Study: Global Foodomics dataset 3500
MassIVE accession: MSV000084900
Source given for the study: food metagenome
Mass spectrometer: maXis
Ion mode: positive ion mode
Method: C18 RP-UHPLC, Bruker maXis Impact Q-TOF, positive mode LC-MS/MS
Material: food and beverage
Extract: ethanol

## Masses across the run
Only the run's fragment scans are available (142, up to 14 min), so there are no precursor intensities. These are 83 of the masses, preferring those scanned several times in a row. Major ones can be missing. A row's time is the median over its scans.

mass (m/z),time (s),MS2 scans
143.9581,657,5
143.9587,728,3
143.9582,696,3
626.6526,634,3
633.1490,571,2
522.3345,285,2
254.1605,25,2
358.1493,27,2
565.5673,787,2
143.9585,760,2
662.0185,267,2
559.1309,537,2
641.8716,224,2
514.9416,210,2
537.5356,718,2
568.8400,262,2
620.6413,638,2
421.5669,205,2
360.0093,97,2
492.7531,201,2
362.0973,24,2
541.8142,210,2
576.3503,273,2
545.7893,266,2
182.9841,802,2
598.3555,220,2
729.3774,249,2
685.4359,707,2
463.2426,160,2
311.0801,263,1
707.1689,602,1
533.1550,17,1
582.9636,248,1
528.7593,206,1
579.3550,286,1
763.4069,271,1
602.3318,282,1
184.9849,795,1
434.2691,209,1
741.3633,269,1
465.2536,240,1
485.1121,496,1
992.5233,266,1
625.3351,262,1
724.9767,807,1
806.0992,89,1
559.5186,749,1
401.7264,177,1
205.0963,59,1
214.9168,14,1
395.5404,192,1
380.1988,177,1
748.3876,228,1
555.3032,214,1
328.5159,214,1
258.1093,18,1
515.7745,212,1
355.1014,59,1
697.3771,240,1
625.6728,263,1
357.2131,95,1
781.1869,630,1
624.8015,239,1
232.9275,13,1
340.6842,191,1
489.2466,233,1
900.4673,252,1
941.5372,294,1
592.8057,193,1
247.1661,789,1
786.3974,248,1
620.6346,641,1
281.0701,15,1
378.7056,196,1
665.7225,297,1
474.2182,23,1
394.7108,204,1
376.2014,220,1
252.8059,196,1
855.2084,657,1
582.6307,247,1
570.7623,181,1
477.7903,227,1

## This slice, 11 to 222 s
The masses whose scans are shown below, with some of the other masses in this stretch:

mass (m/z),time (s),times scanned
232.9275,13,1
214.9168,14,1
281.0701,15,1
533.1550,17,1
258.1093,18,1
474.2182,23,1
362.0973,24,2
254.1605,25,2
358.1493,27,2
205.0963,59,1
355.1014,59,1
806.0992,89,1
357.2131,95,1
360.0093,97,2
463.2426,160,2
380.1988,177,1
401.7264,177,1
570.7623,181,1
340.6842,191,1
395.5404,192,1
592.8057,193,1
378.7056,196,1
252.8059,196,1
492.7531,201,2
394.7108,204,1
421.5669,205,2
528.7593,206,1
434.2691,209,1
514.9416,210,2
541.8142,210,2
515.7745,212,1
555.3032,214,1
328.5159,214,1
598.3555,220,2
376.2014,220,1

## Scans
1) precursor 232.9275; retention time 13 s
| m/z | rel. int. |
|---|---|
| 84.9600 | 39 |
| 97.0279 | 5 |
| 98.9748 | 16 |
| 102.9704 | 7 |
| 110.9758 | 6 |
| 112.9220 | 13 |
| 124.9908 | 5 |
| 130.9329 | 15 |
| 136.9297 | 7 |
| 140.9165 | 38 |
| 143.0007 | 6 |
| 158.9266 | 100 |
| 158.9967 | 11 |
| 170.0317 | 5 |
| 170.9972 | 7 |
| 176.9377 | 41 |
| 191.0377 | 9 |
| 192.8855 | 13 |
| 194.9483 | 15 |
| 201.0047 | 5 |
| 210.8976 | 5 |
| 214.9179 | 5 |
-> Likely inorganic or metal-containing ion.

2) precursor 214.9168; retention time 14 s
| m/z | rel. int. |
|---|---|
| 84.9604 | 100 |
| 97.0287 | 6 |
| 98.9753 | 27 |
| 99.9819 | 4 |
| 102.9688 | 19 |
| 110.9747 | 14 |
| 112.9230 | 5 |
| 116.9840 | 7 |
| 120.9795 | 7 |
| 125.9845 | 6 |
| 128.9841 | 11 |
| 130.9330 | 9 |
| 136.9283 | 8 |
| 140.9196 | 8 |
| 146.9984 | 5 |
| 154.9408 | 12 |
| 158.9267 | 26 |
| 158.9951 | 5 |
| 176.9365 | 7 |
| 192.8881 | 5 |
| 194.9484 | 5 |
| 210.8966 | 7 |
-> Likely inorganic or metal-containing ion.

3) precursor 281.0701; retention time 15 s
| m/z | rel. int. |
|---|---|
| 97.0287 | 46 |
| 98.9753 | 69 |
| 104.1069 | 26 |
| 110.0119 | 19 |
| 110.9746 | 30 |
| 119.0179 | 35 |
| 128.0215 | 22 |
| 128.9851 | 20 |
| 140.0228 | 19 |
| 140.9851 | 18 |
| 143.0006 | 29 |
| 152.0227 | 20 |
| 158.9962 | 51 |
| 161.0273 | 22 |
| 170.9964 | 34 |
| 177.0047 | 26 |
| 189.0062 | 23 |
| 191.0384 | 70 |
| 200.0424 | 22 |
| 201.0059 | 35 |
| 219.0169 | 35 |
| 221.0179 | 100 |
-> Likely calcium adduct ion: CaC12H17O5+.

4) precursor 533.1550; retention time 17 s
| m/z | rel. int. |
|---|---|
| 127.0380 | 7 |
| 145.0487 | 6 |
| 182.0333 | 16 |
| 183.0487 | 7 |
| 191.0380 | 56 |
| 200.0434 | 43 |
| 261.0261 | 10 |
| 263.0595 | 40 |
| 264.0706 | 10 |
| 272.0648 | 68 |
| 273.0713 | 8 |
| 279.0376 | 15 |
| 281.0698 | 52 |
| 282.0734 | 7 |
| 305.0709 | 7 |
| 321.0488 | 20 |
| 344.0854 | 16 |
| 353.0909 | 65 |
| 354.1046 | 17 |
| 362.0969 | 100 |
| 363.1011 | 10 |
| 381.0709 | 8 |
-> Neutral losses: C6H12O6 to 353.0909. No formula scored well. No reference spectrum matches.

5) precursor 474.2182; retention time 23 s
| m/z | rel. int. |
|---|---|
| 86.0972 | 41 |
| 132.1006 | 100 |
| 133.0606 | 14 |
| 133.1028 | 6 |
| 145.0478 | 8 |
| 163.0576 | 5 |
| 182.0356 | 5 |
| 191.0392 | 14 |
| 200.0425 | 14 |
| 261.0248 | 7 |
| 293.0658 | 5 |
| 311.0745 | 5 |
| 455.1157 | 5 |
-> Tentative composition C19H32N5O9+. This scan alone may not settle the call.
Fragment ions: 86.0972: C5H12N+ | 133.0606: C4H9N2O3+ | 261.0248: C9H9O9+

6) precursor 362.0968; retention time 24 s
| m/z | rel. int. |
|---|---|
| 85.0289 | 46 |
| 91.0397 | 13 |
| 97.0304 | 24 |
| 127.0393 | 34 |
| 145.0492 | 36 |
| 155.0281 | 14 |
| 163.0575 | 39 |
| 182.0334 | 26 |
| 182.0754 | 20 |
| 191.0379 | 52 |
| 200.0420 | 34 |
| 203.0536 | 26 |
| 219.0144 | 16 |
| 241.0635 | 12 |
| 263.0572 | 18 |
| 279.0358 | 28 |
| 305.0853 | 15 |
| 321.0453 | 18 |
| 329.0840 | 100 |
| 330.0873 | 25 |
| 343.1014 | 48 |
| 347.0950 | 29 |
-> Neutral losses: C6H12O6 to 182.0334. Fragments with one fitting formula: 127.0393 C6H7O3+, 91.0397 C3H7O3+, 85.0289 C4H5O2+. No formula scored well. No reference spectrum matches.

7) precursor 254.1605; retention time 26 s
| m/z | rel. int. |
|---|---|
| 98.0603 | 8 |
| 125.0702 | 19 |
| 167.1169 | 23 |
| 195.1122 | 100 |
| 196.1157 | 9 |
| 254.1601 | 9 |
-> [M+H]+ of C11H19N5O2; a weak lead is Verpacamide A, NC(N)=NCCCC1NC(=O)C2CCCN2C1=O or something close to it.
Fragment ions: 98.0603: C5H8NO+ | 125.0702: C6H9N2O+ | 167.1169: C9H15N2O+ (loss of C2H5N3O) | 195.1122: C10H15N2O2+ (loss of CH5N3) | 254.1601: C11H20N5O2+ precursor

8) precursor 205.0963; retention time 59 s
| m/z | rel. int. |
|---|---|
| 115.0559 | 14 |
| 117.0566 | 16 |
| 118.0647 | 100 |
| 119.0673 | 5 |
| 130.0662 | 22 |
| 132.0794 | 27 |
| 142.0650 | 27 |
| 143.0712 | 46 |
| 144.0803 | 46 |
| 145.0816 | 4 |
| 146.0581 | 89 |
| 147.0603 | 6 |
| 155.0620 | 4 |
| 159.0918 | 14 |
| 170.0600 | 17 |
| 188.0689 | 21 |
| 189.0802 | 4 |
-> Tentative composition C11H13N2O2+. This scan alone may not settle the call.
Fragment ions: 117.0566: C8H7N+• | 118.0647: C8H8N+ (loss of C3H5NO2) | 142.0650: C10H8N+ (loss of CH5NO2) | 144.0803: C10H10N+ (loss of CH3NO2) | 159.0918: C10H11N2+ (loss of CH2O2) | 170.0600: C11H8NO+ (loss of H2O + NH3)
Ranked candidates for C11H12N2O2 [M+H]+: 0.14 Tryptophan, NC(Cc1c[nH]c2ccccc12)C(=O)O | 0.86 something else

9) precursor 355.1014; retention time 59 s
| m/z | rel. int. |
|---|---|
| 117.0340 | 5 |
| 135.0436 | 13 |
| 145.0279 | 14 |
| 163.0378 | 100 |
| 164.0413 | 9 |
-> Tentative composition C16H19O9+. This ion alone may not settle the call.

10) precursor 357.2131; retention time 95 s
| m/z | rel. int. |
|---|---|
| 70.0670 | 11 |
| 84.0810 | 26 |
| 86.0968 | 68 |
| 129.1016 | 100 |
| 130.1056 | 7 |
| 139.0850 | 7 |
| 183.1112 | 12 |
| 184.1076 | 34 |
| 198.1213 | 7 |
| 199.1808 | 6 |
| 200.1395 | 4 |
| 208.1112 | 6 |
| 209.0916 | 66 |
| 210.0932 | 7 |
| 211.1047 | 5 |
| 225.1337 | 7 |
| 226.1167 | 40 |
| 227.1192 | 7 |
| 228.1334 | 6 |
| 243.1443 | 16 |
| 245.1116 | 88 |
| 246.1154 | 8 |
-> Tentative composition C16H29N4O5+.
Fragment ions: 84.0810: C5H10N+ | 86.0968: C5H12N+ | 129.1016: C6H13N2O+ | 184.1076: C8H14N3O2+ | 199.1808: C11H23N2O+ | 200.1395: C9H18N3O2+ | 208.1112: C15H14N+ | 209.0916: C10H13N2O3+ | 211.1047: C5H15N4O5+ | 225.1337: C10H17N4O2+ | 228.1334: C10H18N3O3+ | 243.1443: C10H19N4O3+ | 245.1116: C10H17N2O5+

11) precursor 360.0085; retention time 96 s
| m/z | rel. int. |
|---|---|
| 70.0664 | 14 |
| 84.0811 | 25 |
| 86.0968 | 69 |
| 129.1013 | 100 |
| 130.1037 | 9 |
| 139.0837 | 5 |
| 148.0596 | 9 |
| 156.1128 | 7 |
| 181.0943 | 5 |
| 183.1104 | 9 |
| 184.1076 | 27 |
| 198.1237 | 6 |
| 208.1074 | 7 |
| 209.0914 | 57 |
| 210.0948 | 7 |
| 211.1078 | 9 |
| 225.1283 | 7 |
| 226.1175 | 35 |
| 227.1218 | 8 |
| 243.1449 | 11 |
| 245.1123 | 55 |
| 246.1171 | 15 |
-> Fragments with one fitting formula: 156.1128 C7H14N3O+, 86.0968 C5H12N+, 84.0811 C5H10N+. Commonly read as 86.0968 (leucine or isoleucine immonium), 84.0811 (lysine or pipecolate immonium), though other structures fit. No formula scored well. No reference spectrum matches.

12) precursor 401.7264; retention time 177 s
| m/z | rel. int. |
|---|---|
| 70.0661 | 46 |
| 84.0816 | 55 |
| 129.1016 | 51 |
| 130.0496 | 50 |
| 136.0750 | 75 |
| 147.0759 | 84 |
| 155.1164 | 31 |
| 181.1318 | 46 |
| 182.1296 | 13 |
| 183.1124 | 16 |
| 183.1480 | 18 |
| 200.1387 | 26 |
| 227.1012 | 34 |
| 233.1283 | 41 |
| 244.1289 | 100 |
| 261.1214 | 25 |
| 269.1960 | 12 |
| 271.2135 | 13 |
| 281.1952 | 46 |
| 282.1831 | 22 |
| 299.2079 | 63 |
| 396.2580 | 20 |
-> Fragments with one fitting formula: 147.0759 C5H11N2O3+, 130.0496 C5H8NO3+, 84.0816 C5H10N+. Commonly read as 84.0816 (lysine or pipecolate immonium), though other structures fit. No formula scored well. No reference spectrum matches.

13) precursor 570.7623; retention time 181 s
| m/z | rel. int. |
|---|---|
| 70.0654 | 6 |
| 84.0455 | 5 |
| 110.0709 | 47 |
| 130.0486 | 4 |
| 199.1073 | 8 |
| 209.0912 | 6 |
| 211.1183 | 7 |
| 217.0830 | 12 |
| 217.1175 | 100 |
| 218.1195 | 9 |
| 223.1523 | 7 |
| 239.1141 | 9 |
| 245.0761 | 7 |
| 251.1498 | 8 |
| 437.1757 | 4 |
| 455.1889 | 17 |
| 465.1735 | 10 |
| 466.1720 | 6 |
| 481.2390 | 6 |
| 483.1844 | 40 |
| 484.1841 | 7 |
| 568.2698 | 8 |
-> Fragments with one fitting formula: 110.0709 C5H8N3+, 70.0654 C4H8N+. Commonly read as 110.0709 (histidine immonium), though other structures fit. No formula scored well. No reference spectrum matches.

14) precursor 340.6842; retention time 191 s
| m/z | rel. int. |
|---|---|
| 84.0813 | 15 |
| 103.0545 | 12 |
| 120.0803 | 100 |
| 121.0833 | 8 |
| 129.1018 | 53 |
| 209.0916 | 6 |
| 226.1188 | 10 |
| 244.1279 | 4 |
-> Fragments with one fitting formula: 120.0803 C8H10N+, 103.0545 C8H7+, 84.0813 C5H10N+. Commonly read as 120.0803 (phenylalanine immonium), though other structures fit. No formula scored well. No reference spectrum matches.

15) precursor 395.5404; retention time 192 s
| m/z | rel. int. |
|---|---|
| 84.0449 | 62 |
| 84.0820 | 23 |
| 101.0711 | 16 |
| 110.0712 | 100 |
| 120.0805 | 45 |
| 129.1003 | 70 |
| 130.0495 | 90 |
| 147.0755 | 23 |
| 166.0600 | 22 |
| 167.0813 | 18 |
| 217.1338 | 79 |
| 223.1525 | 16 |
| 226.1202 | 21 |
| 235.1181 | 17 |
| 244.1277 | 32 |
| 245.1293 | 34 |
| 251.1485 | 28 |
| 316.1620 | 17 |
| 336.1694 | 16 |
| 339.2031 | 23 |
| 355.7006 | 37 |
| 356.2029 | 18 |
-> Fragments with one fitting formula: 147.0755 C5H11N2O3+, 130.0495 C5H8NO3+, 120.0805 C8H10N+, 101.0711 C4H9N2O+, 84.0449 C4H6NO+. Commonly read as 120.0805 (phenylalanine immonium), 84.0449 (glutamate or glutamine fragment), though other structures fit. No formula scored well. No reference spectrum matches.

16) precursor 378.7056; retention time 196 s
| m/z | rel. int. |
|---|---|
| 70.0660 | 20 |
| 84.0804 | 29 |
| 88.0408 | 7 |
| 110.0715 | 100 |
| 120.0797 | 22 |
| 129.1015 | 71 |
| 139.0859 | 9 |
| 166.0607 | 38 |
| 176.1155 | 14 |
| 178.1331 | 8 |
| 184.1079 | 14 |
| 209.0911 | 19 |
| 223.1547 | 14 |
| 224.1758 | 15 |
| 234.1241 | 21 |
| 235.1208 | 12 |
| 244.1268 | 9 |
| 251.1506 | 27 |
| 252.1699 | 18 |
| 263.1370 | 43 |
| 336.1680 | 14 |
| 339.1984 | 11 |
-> Fragments with one fitting formula: 84.0804 C5H10N+, 70.0660 C4H8N+. Commonly read as 84.0804 (lysine or pipecolate immonium), 70.0660 (proline immonium), though other structures fit. No formula scored well. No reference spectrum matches.

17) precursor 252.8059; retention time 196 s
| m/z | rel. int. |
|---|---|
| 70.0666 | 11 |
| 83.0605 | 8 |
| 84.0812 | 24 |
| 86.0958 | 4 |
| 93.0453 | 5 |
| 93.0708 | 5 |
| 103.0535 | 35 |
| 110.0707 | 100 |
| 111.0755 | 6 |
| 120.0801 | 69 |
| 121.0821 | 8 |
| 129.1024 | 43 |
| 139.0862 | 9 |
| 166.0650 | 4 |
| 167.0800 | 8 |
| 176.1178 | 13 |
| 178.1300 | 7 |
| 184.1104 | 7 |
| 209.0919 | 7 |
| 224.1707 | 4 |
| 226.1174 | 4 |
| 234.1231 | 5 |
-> No formula scored well. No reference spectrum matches.

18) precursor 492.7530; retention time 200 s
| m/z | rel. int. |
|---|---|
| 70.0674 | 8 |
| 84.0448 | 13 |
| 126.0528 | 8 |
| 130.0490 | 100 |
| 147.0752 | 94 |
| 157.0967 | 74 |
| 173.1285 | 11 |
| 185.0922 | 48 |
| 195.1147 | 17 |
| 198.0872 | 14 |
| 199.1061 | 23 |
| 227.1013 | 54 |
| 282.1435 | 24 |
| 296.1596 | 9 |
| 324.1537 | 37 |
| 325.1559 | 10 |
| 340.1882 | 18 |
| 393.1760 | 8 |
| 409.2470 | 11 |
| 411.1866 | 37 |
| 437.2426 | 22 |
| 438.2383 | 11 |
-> Fragments with one fitting formula: 130.0490 C5H8NO3+, 84.0448 C4H6NO+. No formula scored well. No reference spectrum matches.

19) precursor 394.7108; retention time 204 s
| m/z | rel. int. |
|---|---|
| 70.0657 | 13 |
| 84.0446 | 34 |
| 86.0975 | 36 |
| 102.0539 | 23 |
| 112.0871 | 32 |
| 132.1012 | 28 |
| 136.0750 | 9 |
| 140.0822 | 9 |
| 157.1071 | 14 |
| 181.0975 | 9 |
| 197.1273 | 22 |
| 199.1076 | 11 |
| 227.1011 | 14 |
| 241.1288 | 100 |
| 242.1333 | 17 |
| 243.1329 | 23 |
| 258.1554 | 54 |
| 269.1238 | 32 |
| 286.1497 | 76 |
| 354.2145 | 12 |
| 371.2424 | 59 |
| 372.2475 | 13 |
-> Fragments with one fitting formula: 84.0446 C4H6NO+, 70.0657 C4H8N+. Commonly read as 84.0446 (glutamate or glutamine fragment), though other structures fit. No formula scored well. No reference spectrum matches.

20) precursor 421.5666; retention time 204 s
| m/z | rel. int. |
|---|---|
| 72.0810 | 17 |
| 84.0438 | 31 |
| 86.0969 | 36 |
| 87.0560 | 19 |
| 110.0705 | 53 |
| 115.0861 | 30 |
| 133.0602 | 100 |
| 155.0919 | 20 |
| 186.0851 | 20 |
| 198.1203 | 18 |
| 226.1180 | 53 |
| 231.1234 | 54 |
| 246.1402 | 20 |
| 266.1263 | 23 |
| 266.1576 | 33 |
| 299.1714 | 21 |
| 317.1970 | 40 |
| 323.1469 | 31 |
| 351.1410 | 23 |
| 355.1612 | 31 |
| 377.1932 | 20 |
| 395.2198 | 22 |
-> Fragments with one fitting formula: 155.0919 C6H11N4O+, 115.0861 C5H11N2O+, 110.0705 C5H8N3+, 87.0560 C3H7N2O+, 86.0969 C5H12N+, 84.0438 C4H6NO+, 72.0810 C4H10N+. Commonly read as 110.0705 (histidine immonium), 86.0969 (leucine or isoleucine immonium), 84.0438 (glutamate or glutamine fragment), though other structures fit. No formula scored well. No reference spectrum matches.

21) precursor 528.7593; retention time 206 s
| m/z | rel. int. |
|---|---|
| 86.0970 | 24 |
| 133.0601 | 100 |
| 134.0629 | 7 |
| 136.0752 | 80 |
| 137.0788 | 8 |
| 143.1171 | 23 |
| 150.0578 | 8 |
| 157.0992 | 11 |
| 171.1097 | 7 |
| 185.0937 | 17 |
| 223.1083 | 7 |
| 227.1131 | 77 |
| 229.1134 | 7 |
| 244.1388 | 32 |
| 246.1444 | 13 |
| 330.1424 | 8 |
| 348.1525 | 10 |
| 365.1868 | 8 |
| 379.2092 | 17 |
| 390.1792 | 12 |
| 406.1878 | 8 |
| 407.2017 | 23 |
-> Fragments with one fitting formula: 86.0970 C5H12N+. Commonly read as 86.0970 (leucine or isoleucine immonium), though other structures fit. No formula scored well. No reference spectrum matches.

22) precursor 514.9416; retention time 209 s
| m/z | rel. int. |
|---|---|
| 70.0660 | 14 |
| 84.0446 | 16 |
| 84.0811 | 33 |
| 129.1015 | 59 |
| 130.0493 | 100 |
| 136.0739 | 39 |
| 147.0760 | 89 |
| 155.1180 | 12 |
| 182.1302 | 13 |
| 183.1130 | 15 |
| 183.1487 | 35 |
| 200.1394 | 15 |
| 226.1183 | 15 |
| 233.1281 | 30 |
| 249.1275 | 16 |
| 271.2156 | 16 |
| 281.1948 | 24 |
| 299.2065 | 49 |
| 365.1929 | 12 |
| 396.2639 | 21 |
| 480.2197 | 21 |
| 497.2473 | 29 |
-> Fragments with one fitting formula: 147.0760 C5H11N2O3+, 130.0493 C5H8NO3+, 84.0811 C5H10N+, 84.0446 C4H6NO+, 70.0660 C4H8N+. Commonly read as 84.0811 (lysine or pipecolate immonium), 84.0446 (glutamate or glutamine fragment), though other structures fit. No formula scored well. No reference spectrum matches.

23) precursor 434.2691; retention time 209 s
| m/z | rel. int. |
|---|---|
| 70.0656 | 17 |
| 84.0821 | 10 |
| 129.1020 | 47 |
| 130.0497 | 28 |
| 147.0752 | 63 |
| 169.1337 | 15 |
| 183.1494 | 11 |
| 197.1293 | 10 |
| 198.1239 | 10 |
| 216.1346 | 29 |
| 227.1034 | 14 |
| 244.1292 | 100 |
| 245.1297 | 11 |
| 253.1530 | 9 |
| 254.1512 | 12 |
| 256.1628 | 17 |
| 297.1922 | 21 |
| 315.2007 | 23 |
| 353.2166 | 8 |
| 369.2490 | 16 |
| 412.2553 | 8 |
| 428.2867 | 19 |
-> Fragments with one fitting formula: 130.0497 C5H8NO3+, 70.0656 C4H8N+. Commonly read as 70.0656 (proline immonium), though other structures fit. No formula scored well. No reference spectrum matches.

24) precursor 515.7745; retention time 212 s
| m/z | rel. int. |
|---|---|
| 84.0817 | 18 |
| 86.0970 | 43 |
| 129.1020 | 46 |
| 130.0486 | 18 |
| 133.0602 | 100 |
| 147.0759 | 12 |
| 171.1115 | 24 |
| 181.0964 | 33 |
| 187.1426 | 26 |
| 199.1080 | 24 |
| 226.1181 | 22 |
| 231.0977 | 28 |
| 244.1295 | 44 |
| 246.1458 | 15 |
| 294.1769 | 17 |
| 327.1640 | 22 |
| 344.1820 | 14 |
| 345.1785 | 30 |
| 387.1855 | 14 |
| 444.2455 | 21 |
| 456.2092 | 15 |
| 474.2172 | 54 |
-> Fragments with one fitting formula: 147.0759 C5H11N2O3+, 86.0970 C5H12N+, 84.0817 C5H10N+. Commonly read as 86.0970 (leucine or isoleucine immonium), 84.0817 (lysine or pipecolate immonium), though other structures fit. No formula scored well. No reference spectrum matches.

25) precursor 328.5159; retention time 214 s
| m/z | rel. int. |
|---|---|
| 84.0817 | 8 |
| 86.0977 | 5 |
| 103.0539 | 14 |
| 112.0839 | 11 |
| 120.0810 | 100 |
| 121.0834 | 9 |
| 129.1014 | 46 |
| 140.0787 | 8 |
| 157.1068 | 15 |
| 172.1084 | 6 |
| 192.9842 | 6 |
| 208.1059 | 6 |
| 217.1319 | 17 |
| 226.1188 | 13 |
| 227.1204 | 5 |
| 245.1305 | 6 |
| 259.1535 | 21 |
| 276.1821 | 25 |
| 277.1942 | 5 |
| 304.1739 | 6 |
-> Fragments with one fitting formula: 120.0810 C8H10N+, 103.0539 C8H7+. Commonly read as 120.0810 (phenylalanine immonium), though other structures fit. No formula scored well. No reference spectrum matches.

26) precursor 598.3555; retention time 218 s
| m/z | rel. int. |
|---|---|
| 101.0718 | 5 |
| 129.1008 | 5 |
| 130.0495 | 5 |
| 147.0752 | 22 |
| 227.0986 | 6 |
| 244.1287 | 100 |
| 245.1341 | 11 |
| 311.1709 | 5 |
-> C27H48N7O8+; most likely C27H47N7O8 as [M+H]+. No structure assigned. Class: Polypeptides. This scan alone may not settle the call.
Fragment ions: 101.0718: C4H9N2O+ | 130.0495: C5H8NO3+ | 227.0986: C5H15N4O6+ | 244.1287: C10H18N3O4+

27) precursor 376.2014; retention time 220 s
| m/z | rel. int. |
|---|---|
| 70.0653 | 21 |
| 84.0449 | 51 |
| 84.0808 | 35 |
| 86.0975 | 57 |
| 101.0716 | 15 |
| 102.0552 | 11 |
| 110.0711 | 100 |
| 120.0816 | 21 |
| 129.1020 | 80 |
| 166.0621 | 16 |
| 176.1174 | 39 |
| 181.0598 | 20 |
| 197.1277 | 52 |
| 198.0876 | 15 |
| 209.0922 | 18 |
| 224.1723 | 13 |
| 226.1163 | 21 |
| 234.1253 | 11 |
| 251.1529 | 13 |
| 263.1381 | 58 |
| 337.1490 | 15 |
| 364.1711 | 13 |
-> Fragments with one fitting formula: 120.0816 C8H10N+, 110.0711 C5H8N3+, 102.0552 C4H8NO2+, 101.0716 C4H9N2O+, 84.0808 C5H10N+, 84.0449 C4H6NO+, 70.0653 C4H8N+. Commonly read as 120.0816 (phenylalanine immonium), 110.0711 (histidine immonium), 84.0808 (lysine or pipecolate immonium), though other structures fit. No formula scored well. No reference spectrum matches.

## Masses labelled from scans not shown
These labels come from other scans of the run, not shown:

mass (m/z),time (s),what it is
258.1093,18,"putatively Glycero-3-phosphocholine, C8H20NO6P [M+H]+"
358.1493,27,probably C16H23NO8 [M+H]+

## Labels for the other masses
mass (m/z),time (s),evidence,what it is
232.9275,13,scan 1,probably an inorganic or metal-containing ion
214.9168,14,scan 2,probably an inorganic or metal-containing ion
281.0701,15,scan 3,probably a calcium adduct ion
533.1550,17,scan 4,unknown
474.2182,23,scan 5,tentatively C19H32N5O9+
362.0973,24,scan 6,unknown
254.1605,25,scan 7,"tentatively Verpacamide A or an isomer, C11H19N5O2 [M+H]+"
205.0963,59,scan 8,tentatively C11H13N2O2+
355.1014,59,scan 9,tentatively C16H19O9+
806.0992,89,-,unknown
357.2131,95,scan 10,tentatively C16H29N4O5+
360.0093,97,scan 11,unknown
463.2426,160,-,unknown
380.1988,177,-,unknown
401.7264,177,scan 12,unknown
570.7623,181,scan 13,unknown
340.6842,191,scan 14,unknown
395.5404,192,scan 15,unknown
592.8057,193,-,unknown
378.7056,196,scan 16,unknown
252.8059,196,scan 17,unknown
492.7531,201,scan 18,unknown
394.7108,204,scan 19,unknown
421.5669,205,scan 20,unknown
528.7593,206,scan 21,unknown
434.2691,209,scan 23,unknown
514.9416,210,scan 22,unknown
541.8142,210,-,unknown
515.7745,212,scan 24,unknown
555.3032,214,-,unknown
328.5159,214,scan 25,unknown
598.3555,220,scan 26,probably C27H47N7O8 [M+H]+
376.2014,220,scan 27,unknown